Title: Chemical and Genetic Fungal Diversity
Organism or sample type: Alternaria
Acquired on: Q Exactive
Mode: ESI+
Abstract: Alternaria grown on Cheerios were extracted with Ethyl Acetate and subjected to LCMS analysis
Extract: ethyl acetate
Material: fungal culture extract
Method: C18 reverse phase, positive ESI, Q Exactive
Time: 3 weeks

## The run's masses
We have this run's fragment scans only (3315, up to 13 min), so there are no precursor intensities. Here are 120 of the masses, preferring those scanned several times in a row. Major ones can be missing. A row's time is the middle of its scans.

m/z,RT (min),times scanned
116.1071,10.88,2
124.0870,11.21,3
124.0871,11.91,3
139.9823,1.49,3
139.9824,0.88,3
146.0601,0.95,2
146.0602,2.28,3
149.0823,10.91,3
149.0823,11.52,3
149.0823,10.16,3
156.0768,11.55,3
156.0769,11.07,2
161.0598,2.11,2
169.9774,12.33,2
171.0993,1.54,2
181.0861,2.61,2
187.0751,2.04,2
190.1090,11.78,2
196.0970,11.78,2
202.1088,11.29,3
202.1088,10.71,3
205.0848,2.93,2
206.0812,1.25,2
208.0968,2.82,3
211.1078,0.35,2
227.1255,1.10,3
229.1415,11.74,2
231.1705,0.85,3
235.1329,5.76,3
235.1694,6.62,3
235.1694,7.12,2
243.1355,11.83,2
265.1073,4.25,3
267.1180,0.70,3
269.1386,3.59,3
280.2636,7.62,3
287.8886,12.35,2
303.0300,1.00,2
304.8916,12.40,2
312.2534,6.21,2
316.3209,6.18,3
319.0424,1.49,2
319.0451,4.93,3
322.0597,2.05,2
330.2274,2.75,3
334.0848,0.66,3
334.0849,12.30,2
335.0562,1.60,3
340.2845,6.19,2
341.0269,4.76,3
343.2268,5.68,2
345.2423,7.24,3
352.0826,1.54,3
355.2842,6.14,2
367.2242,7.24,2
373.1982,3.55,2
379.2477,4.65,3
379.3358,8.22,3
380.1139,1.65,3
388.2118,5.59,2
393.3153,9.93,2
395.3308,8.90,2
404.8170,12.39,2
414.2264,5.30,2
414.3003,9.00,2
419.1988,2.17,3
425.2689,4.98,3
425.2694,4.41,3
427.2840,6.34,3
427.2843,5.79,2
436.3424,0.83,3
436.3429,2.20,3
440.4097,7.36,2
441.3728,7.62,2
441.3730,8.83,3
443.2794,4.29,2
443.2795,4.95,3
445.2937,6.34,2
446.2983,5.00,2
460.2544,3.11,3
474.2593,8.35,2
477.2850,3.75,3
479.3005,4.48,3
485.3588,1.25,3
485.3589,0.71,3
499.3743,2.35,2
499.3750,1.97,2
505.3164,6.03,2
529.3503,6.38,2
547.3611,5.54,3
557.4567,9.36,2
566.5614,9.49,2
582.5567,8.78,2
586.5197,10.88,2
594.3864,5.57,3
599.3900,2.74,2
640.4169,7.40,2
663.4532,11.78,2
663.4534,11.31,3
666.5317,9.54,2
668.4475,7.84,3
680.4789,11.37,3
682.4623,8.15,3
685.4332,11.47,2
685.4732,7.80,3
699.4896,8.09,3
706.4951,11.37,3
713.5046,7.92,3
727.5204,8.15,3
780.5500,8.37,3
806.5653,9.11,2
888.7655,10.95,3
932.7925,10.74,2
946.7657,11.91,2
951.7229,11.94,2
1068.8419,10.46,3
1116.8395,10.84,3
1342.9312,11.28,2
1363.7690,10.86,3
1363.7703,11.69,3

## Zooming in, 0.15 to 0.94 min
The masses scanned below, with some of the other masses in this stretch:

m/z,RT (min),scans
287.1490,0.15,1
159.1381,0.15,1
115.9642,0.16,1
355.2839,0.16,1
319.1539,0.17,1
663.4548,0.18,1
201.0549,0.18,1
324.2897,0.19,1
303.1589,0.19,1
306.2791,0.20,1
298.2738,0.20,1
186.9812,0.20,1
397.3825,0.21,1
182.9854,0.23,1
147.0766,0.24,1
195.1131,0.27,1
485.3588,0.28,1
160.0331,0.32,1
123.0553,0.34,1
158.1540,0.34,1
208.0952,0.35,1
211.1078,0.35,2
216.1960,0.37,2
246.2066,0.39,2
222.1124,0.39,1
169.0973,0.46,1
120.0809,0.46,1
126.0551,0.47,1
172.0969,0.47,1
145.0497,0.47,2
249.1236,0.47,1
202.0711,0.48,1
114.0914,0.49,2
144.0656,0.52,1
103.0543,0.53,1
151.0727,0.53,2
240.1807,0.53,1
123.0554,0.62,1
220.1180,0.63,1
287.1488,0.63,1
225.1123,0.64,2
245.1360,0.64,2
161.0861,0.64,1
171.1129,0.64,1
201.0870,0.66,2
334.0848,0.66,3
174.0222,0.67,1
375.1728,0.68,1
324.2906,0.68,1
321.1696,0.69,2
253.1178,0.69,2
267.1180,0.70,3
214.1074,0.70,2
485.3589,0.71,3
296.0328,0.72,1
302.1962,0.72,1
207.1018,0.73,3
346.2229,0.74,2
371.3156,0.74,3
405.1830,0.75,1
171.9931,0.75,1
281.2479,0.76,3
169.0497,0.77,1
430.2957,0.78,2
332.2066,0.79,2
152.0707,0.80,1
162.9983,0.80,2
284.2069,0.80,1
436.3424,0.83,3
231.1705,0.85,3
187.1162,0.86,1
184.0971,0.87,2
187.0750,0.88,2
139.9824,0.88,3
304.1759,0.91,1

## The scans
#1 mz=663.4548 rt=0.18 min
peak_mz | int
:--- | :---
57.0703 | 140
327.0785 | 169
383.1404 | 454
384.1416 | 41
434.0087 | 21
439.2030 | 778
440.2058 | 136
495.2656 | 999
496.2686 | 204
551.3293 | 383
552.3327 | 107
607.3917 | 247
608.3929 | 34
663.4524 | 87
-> Neutral formula C42H63O4P ([M+H]+); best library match Tris(2,4-di-tert-butylphenyl)phosphate, SMILES CC(C)(C)c1ccc(OP(=O)(Oc2ccc(C(C)(C)C)cc2C(C)(C)C)Oc2ccc(C(C)(C)C)cc2C(C)(C)C)c(C(C)(C)C)c1. Compound class: Organic acids and derivatives > Organic phosphoric acids and derivatives.
Peak formulas, by exact mass: 663.4524 precursor; 607.3917 C38H56O4P+ (C4H8 lost); 551.3293 C34H48O4P+; 495.2656 C30H40O4P+; 439.2030 C26H32O4P+; 383.1404 C22H24O4P+; 327.0785 C18H16O4P+

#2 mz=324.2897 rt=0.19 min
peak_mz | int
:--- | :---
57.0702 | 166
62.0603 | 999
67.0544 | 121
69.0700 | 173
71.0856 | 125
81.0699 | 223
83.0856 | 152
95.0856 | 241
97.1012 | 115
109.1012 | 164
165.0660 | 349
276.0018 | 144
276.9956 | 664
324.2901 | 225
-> N-acylethanolamine; NAE 18:2; C20H37NO2; [M+H]+. The chain is known only by its carbons and double bonds.
Peak formulas, by exact mass: 324.2901 precursor; 109.1012 C8H13+; 97.1012 C7H13+; 95.0856 C7H11+; 83.0856 C6H11+; 81.0699 C6H9+; 71.0856 C5H11+; 69.0700 C5H9+; 67.0544 C5H7+; 62.0603 C2H8NO+; 57.0702 C4H9+

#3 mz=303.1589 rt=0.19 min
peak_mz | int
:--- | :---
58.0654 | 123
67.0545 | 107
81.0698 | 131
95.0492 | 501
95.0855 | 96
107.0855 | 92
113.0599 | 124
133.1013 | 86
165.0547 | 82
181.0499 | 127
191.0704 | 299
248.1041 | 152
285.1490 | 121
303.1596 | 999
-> Composition C18H23O4+; not identified further.
Peak formulas, by exact mass: 303.1596 precursor; 285.1490 C18H21O3+ (H2O lost); 248.1041 C14H16O4+•; 191.0704 C11H11O3+; 181.0499 C9H9O4+; 165.0547 C9H9O3+; 133.1013 C10H13+; 113.0599 C6H9O2+; 107.0855 C8H11+; 95.0855 C7H11+; 95.0492 C6H7O+; 81.0698 C6H9+; 67.0545 C5H7+

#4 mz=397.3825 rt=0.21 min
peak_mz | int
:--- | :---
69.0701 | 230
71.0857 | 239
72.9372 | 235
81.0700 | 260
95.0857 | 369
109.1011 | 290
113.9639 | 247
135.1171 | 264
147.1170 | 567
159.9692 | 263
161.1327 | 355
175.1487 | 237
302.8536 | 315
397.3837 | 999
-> Composition C29H49+; not identified further.
Peak formulas, by exact mass: 397.3837 precursor; 175.1487 C13H19+; 161.1327 C12H17+; 147.1170 C11H15+; 135.1171 C10H15+; 109.1011 C8H13+; 95.0857 C7H11+; 81.0700 C6H9+; 71.0857 C5H11+; 69.0701 C5H9+

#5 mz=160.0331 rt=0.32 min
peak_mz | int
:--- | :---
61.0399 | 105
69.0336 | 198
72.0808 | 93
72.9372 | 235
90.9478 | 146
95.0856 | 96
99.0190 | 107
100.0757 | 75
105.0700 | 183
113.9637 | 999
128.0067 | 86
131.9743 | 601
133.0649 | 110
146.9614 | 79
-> Formula: undetermined. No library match.

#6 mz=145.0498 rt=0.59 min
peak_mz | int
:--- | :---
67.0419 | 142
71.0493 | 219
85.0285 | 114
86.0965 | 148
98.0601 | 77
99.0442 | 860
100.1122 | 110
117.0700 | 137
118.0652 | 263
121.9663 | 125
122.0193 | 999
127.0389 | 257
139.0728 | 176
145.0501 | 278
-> Neutral losses: H2O to 127.0389, CH2O2 to 99.0442, C2H4O2 to 85.0285, C2H2O3 to 71.0493. By mass alone: 127.0389 C6H7O3+, 99.0442 C5H7O2+, 85.0285 C4H5O2+, 71.0493 C4H7O+. Formula: undetermined. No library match.

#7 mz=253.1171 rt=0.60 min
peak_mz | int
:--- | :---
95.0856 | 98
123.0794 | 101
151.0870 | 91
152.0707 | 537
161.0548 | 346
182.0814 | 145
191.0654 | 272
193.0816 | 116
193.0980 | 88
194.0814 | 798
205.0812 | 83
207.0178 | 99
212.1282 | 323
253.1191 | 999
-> Best ion formula, uncertain: C12H17N2O4+. A better scan would help confirm this.
Peak formulas, by exact mass: 253.1191 precursor; 194.0814 C10H12NO3+ (C2H5NO lost); 193.0980 C10H13N2O2+ (C2H4O2 lost); 182.0814 C9H12NO3+ (C3H5NO lost); 161.0548 C5H9N2O4+ (C7H8 lost); 152.0707 C8H10NO2+; 151.0870 C8H11N2O+; 95.0856 C7H11+

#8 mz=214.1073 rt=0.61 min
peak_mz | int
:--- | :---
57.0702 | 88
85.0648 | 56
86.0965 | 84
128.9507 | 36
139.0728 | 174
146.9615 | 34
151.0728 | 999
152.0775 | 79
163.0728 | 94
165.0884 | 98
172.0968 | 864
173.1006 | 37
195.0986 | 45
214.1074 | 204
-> Ion C10H16NO4+, likely [M+H]+ of C10H15NO4; structure open. Some main peaks are unassigned, so the spectrum may be mixed.

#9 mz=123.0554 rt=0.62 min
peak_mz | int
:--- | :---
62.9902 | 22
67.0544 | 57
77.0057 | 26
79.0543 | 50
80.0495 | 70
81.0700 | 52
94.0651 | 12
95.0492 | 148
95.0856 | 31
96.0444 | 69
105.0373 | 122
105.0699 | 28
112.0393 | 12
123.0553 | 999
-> Composition C6H7N2O+; not identified further.

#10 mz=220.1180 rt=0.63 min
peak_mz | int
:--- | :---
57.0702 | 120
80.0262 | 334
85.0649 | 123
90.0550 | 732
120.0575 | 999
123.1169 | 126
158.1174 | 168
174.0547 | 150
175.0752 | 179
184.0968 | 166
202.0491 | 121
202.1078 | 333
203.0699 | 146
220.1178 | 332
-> [M+H]+ of C9H17NO5; a weak lead is pantothenic acid, CC(C)(CO)C(O)C(=O)NCCC(=O)O or something close to it.
Ranked candidates for C9H17NO5 [M+H]+: pantothenic acid, CC(C)(CO)C(O)C(=O)NCCC(=O)O, p=34%; 2-[(2,4-dihydroxy-3,3-dimethylbutanoyl)amino]propanoic acid, CC(NC(=O)C(O)C(C)(C)CO)C(=O)O, p=4%; not listed, p=62%
Peak formulas, by exact mass: 220.1178 precursor; 202.1078 C9H16NO4+ (H2O lost); 184.0968 C9H14NO3+ (2 H2O lost); 158.1174 C8H16NO2+ (CH2O3 lost); 120.0575 C8H8O+•; 90.0550 C3H8NO2+; 85.0649 C5H9O+; 80.0262 C5H4O+•; 57.0702 C4H9+

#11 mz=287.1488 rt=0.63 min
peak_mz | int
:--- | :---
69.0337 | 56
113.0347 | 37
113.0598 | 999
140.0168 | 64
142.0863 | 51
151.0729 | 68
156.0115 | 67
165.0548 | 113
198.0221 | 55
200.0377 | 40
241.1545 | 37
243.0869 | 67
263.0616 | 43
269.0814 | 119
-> Tentatively C=C(C)C(=O)OCCOCCOCCOC(=O)C(=C)C (C14H22O6, [M+H]+). A better scan would help confirm this.
Ranked candidates for C14H22O6 [M+H]+: C=C(C)C(=O)OCCOCCOCCOC(=O)C(=C)C, p=65%; not listed, p=35%
Peak formulas, by exact mass: 243.0869 C11H15O6+ (C3H8 lost); 113.0598 C6H9O2+; 69.0337 C4H5O+

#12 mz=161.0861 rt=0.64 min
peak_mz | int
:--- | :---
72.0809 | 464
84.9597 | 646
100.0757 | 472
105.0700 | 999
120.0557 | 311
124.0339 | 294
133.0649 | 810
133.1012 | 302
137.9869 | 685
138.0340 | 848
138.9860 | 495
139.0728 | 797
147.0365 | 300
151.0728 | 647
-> By mass alone: 100.0757 C5H10NO+, 72.0809 C4H10N+. Formula: undetermined. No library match.

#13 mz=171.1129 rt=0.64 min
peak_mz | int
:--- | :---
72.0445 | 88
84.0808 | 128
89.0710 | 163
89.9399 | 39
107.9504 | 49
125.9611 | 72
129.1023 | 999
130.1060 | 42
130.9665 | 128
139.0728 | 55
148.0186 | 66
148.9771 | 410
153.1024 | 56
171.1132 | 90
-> Ion C8H15N2O2+, likely [M+H]+ of C8H14N2O2; structure open.
Peak formulas, by exact mass: 171.1132 precursor; 153.1024 C8H13N2O+ (H2O lost); 129.1023 C6H13N2O+ (C2H2O lost); 89.0710 C3H9N2O+ (C5H6O lost); 84.0808 C5H10N+ (C3H5NO2 lost); 72.0445 C3H6NO+ (C5H9NO lost)

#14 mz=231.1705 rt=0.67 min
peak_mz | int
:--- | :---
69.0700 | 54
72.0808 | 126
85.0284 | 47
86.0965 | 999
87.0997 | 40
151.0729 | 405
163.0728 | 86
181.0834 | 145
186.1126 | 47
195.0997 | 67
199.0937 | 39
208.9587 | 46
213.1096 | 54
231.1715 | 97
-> Ion C11H23N2O3+, likely [M+H]+ of C11H22N2O3; structure open. Likely class: Carboxylic acids and derivatives.
Ranked candidates for C11H22N2O3 [M+H]+: H-Ile-Val-OH, CCC(C)C(N)C(=O)NC(C(=O)O)C(C)C, p=6%; Leucylvaline, CC(C)CC(N)C(=O)NC(C(=O)O)C(C)C, p=4%; not listed, p=90%
Peak formulas, by exact mass: 231.1715 precursor; 186.1126 C9H16NO3+ (C2H7N lost); 86.0965 C5H12N+; 85.0284 C4H5O2+; 72.0808 C4H10N+; 69.0700 C5H9+

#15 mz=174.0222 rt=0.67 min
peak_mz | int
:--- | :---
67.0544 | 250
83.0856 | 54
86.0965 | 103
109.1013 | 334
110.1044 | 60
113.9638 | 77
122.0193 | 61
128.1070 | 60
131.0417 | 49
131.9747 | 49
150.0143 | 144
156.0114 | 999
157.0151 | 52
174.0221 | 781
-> Best ion formula, uncertain: C6H8NO3S+.
Ranked candidates for C6H7NO3S [M+H]+: 2-(1-hydroxyethyl)-1,3-thiazole-4-carboxylic acid, CC(O)c1nc(C(=O)O)cs1, p=13%; not listed, p=87%
Peak formulas, by exact mass: 174.0221 precursor; 156.0114 C6H6NO2S+ (H2O lost); 131.9747 C3H2NO3S+ (C3H6 lost); 113.9638 C3NO2S+ (C3H8O lost); 67.0544 C5H7+

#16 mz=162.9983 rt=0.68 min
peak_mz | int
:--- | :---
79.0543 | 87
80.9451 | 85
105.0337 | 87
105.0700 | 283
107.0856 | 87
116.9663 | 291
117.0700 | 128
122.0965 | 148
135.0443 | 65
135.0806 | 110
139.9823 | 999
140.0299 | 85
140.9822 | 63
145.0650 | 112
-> Reads as inorganic or metal-containing ion. A better scan would help confirm this.

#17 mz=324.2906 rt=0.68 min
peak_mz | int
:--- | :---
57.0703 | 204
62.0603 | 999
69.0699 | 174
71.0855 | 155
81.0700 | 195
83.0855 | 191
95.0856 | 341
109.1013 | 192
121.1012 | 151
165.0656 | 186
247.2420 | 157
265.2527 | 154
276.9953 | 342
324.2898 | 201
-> NAE 18:2, C20H37NO2, [M+H]+; N-acylethanolamine by its class-specific fragments.
Peak formulas, by exact mass: 324.2898 precursor; 265.2527 C18H33O+ (C2H5NO lost); 247.2420 C18H31+ (C2H7NO2 lost); 121.1012 C9H13+; 109.1013 C8H13+; 95.0856 C7H11+; 83.0855 C6H11+; 81.0700 C6H9+; 71.0855 C5H11+; 69.0699 C5H9+; 62.0603 C2H8NO+; 57.0703 C4H9+

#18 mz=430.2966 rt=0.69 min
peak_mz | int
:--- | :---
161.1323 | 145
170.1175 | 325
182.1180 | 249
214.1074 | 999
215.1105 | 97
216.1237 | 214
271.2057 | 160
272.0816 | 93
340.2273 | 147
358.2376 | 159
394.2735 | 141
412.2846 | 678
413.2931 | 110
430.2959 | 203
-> C26H39NO4, [M+H]+: CCC(C)c1c(O)c(C(=O)C2C3C(C)CC(C)CC3C=CC2C2(C)OC2C)c(O)n1C or an isomer (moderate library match).
Peak formulas, by exact mass: 430.2959 precursor; 412.2846 C26H38NO3+ (H2O lost); 394.2735 C26H36NO2+ (2 H2O lost); 358.2376 C22H32NO3+ (C4H8O lost); 340.2273 C22H30NO2+ (C4H10O2 lost); 214.1074 C10H16NO4+; 182.1180 C10H16NO2+; 170.1175 C9H16NO2+; 161.1323 C12H17+

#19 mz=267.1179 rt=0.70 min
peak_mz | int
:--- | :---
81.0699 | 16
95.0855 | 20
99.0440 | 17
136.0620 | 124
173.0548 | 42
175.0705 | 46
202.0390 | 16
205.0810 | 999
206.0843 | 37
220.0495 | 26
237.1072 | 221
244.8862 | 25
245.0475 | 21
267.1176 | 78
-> Ion C8H16N6NaO3+, likely [M+Na]+ of C8H16N6O3; structure open.
Ranked candidates for C8H16N6O3 [M+Na]+: COCN(COC)c1nc(N)nc(NCO)n1, p=47%; COCNc1nc(NCO)nc(NCOC)n1, p=10%; COCNc1nc(N)nc(N(CO)COC)n1, p=5%; not listed, p=38%
Peak formulas, by exact mass: 267.1176 precursor; 237.1072 C7H14N6NaO2+ (CH2O lost); 205.0810 C6H10N6NaO+ (C2H6O2 lost); 136.0620 C5H6N5+

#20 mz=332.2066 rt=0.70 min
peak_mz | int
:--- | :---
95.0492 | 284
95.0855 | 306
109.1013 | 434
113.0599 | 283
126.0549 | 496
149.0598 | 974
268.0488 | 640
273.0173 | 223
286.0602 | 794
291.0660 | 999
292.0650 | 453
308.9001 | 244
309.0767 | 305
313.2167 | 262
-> Best ion formula, uncertain: C16H30NO6+. A better scan would help confirm this.

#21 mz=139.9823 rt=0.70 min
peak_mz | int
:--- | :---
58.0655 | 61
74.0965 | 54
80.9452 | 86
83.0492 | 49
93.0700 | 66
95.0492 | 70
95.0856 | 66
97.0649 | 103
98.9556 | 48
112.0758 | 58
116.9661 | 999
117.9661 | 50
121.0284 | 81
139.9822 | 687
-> Formula: undetermined. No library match.

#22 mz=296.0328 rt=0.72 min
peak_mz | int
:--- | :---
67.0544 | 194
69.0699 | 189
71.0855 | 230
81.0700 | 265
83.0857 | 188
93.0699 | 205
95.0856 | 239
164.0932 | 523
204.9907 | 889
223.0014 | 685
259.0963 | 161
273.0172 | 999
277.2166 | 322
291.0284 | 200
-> By mass alone: 95.0856 C7H11+, 93.0699 C7H9+, 83.0857 C6H11+, 81.0700 C6H9+, 71.0855 C5H11+, 69.0699 C5H9+, 67.0544 C5H7+. Formula: undetermined. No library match.

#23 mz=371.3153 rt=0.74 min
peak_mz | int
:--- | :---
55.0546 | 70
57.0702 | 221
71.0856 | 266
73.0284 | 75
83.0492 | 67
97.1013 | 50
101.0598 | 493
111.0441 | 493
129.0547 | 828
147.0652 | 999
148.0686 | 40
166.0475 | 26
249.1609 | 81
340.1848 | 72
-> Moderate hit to Di(2-ethylhexyl) adipate, CCCCC(CC)COC(=O)CCCCC(=O)OCC(CC)CCCC; C22H42O4 as [M+H]+. The formula is firmer than the structure. Belongs to Lipids and lipid-like molecules / Fatty Acyls.
Peak formulas, by exact mass: 147.0652 C6H11O4+; 129.0547 C6H9O3+; 111.0441 C6H7O2+; 101.0598 C5H9O2+; 83.0492 C5H7O+; 71.0856 C5H11+; 57.0702 C4H9+; 55.0546 C4H7+

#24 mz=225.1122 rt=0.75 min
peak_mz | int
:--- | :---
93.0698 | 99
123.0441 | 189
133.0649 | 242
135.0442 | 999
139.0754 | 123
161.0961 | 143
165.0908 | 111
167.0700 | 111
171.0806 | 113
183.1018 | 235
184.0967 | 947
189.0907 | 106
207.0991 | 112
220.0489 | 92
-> Ion C12H17O4+, likely [M+H]+ of C12H16O4; structure open.
Peak formulas, by exact mass: 189.0907 C12H13O2+ (2 H2O lost); 183.1018 C10H15O3+ (C2H2O lost); 171.0806 C12H11O+ (3 H2O lost); 167.0700 C9H11O3+ (C3H6O lost); 165.0908 C10H13O2+ (C2H4O2 lost); 161.0961 C11H13O+ (CH2O2 + H2O lost); 139.0754 C8H11O2+ (C4H6O2 lost); 135.0442 C8H7O2+ (C4H10O2 lost); 133.0649 C9H9O+ (C3H8O3 lost); 123.0441 C7H7O2+; 93.0698 C7H9+

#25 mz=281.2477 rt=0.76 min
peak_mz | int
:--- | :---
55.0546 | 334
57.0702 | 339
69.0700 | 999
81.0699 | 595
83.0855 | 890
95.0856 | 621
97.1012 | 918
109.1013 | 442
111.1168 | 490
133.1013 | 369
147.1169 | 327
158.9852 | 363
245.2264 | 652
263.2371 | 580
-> Composition C18H33O2+; not identified further. Likely class: Fatty Acyls.
Peak formulas, by exact mass: 263.2371 C18H31O+ (H2O lost); 245.2264 C18H29+ (2 H2O lost); 147.1169 C11H15+; 133.1013 C10H13+; 111.1168 C8H15+; 109.1013 C8H13+; 97.1012 C7H13+; 95.0856 C7H11+; 83.0855 C6H11+; 81.0699 C6H9+; 69.0700 C5H9+; 57.0702 C4H9+; 55.0546 C4H7+

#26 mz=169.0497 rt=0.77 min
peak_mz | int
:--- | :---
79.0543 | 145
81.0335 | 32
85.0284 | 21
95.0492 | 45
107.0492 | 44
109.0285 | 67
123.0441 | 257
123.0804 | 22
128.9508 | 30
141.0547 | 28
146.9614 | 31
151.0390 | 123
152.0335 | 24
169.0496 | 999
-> Composition C8H9O4+; not identified further.
Peak formulas, by exact mass: 169.0496 precursor; 151.0390 C8H7O3+ (H2O lost); 141.0547 C7H9O3+ (CO lost); 123.0441 C7H7O2+ (CH2O2 lost); 109.0285 C6H5O2+ (C2H4O2 lost); 107.0492 C7H7O+ (CH2O3 lost); 95.0492 C6H7O+ (C2H2O3 lost); 85.0284 C4H5O2+ (C4H4O2 lost); 81.0335 C5H5O+ (C3H4O3 lost); 79.0543 C6H7+ (C2H2O4 lost)

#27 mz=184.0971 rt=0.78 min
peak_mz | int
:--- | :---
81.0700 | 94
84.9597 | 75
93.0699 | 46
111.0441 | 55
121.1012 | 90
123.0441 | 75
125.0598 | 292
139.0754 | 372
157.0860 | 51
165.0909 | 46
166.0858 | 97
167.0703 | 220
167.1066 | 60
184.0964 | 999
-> Composition C9H14NO3+; not identified further.
Peak formulas, by exact mass: 184.0964 precursor; 167.0703 C9H11O3+ (NH3 lost); 166.0858 C9H12NO2+ (H2O lost); 157.0860 C8H13O3+ (HCN lost); 139.0754 C8H11O2+ (CH3NO lost); 125.0598 C7H9O2+ (C2H5NO lost); 123.0441 C7H7O2+ (C2H7NO lost); 111.0441 C6H7O2+ (C3H7NO lost); 93.0699 C7H9+ (C2H5NO3 lost); 81.0700 C6H9+

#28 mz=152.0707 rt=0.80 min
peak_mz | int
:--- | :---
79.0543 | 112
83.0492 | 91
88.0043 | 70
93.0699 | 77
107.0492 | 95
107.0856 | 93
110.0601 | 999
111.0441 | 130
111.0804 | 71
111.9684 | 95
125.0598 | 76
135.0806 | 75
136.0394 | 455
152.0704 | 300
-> Composition C8H10NO2+; not identified further.
Peak formulas, by exact mass: 152.0704 precursor; 136.0394 C7H6NO2+ (CH4 lost); 125.0598 C7H9O2+ (HCN lost); 111.0441 C6H7O2+ (C2H3N lost); 110.0601 C6H8NO+ (C2H2O lost); 107.0492 C7H7O+ (CH3NO lost); 93.0699 C7H9+ (CHNO2 lost); 83.0492 C5H7O+ (C3H3NO lost); 79.0543 C6H7+ (C2H3NO2 lost)

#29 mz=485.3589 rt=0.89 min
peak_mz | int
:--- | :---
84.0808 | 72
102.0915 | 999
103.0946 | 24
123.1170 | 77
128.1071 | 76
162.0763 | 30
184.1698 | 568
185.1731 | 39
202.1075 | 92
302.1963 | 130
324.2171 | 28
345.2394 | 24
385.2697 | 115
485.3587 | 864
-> Ion C26H49N2O6+, likely [M+H]+ of C26H48N2O6; structure open.
Ranked candidates for C26H48N2O6 [M+H]+: CC1(C)CC(OC(=O)CCC(=O)OC2CC(C)(C)N(CCO)C(C)(C)C2)CC(C)(C)N1CCO, p=49%; CCON1C(C)(C)CC(OC(=O)CCC(=O)OC2CC(C)(C)N(OCC)C(C)(C)C2)CC1(C)C, p=5%; not listed, p=46%
Peak formulas, by exact mass: 485.3587 precursor; 385.2697 C20H37N2O5+; 302.1963 C15H28NO5+; 202.1075 C9H16NO4+; 184.1698 C11H22NO+; 128.1071 C7H14NO+; 123.1170 C9H15+; 102.0915 C5H12NO+; 84.0808 C5H10N+

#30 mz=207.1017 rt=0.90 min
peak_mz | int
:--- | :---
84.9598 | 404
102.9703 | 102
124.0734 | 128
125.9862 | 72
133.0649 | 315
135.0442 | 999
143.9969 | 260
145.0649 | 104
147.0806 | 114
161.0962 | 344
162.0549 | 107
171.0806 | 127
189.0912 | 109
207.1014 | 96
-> Composition C12H15O3+; not identified further.
Peak formulas, by exact mass: 207.1014 precursor; 189.0912 C12H13O2+ (H2O lost); 171.0806 C12H11O+ (2 H2O lost); 161.0962 C11H13O+ (CH2O2 lost); 147.0806 C10H11O+ (C2H4O2 lost); 145.0649 C10H9O+ (C2H6O2 lost); 135.0442 C8H7O2+ (C4H8O lost); 133.0649 C9H9O+ (C3H6O2 lost)

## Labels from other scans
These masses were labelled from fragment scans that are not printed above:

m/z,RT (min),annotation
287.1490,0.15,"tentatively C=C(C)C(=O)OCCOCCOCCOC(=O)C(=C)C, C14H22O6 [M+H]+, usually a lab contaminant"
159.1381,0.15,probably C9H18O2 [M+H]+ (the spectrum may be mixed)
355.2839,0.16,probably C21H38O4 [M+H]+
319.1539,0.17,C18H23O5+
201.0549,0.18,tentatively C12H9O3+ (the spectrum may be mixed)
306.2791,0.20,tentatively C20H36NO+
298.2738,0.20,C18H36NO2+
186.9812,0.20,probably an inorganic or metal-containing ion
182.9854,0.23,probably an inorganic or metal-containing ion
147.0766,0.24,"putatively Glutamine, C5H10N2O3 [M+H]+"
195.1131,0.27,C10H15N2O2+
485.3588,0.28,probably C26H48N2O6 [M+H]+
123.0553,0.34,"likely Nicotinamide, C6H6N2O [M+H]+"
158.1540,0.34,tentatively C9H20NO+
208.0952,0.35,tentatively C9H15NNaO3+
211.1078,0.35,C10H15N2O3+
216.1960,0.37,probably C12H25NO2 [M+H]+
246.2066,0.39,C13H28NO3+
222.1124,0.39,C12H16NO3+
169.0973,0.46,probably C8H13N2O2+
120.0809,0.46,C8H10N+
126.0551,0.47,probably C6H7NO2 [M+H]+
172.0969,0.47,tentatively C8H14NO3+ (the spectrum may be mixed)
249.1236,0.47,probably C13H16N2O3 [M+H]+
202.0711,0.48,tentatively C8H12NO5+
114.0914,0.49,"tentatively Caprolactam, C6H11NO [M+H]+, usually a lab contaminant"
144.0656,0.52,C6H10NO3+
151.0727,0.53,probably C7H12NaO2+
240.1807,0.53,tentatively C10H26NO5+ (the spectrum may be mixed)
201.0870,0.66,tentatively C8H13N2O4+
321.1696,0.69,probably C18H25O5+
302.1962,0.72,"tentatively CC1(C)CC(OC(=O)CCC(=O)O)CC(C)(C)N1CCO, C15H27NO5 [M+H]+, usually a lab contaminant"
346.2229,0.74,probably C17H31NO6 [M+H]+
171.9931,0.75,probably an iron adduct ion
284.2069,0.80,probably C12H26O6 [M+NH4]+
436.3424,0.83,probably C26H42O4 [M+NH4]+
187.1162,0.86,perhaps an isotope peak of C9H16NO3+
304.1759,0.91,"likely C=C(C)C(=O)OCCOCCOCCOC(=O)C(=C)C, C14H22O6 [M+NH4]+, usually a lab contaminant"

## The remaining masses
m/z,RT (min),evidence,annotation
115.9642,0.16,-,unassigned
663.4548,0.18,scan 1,"putatively Tris(2,4-di-tert-butylphenyl)phosphate, C42H63O4P [M+H]+, usually a lab contaminant"
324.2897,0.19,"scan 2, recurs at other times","NAE 18:2, C20H37NO2 [M+H]+ (perhaps background, or a peak's tail)"
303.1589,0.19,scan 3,C18H23O4+
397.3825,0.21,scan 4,C29H49+
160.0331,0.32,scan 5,unassigned
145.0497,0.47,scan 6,unassigned
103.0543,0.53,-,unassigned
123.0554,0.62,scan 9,probably C6H7N2O+
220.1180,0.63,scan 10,"tentatively pantothenic acid or an isomer, C9H17NO5 [M+H]+"
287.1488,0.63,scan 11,"tentatively C=C(C)C(=O)OCCOCCOCCOC(=O)C(=C)C, C14H22O6 [M+H]+, usually a lab contaminant"
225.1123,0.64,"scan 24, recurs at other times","probably C12H16O4 [M+H]+ (perhaps background, or a peak's tail)"
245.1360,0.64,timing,probably [M+H]+ of the molecule that gives 267.1180 (C8H16N6O3)
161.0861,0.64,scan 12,unassigned
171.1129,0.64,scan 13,probably C8H14N2O2 [M+H]+
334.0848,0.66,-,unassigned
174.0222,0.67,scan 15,tentatively C6H8NO3S+
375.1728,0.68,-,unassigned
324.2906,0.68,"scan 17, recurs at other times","NAE 18:2, C20H37NO2 [M+H]+ (perhaps background, or a peak's tail)"
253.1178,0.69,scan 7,tentatively C12H17N2O4+
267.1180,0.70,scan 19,probably C8H16N6O3 [M+Na]+
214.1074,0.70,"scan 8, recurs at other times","probably C10H15NO4 [M+H]+ (the spectrum may be mixed) (perhaps background, or a peak's tail)"
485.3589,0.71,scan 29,probably C26H48N2O6 [M+H]+
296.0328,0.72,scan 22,unassigned
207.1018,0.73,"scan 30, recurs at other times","C12H15O3+ (perhaps background, or a peak's tail)"
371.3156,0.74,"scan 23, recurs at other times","tentatively Di(2-ethylhexyl) adipate or an isomer, C22H42O4 [M+H]+, usually a lab contaminant (perhaps background, or a peak's tail)"
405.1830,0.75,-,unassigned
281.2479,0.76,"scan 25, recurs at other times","C18H33O2+ (perhaps background, or a peak's tail)"
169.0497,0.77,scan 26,C8H9O4+
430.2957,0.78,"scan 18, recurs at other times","tentatively CCC(C)c1c(O)c(C(=O)C2C3C(C)CC(C)CC3C=CC2C2(C)OC2C)c(O)n1C or an isomer, C26H39NO4 [M+H]+ (perhaps background, or a peak's tail)"
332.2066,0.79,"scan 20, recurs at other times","tentatively C16H30NO6+ (perhaps background, or a peak's tail)"
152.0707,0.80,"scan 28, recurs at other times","C8H10NO2+ (perhaps background, or a peak's tail)"
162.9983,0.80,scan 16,probably an inorganic or metal-containing ion
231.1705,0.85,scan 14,probably C11H22N2O3 [M+H]+
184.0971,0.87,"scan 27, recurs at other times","C9H14NO3+ (perhaps background, or a peak's tail)"
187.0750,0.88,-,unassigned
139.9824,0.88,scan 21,unassigned

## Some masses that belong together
- At 0.70 min, 2 masses probably come from one molecule, C8H16N6O3: 267.1180 [M+Na]+ and 245.1360 [M+H]+.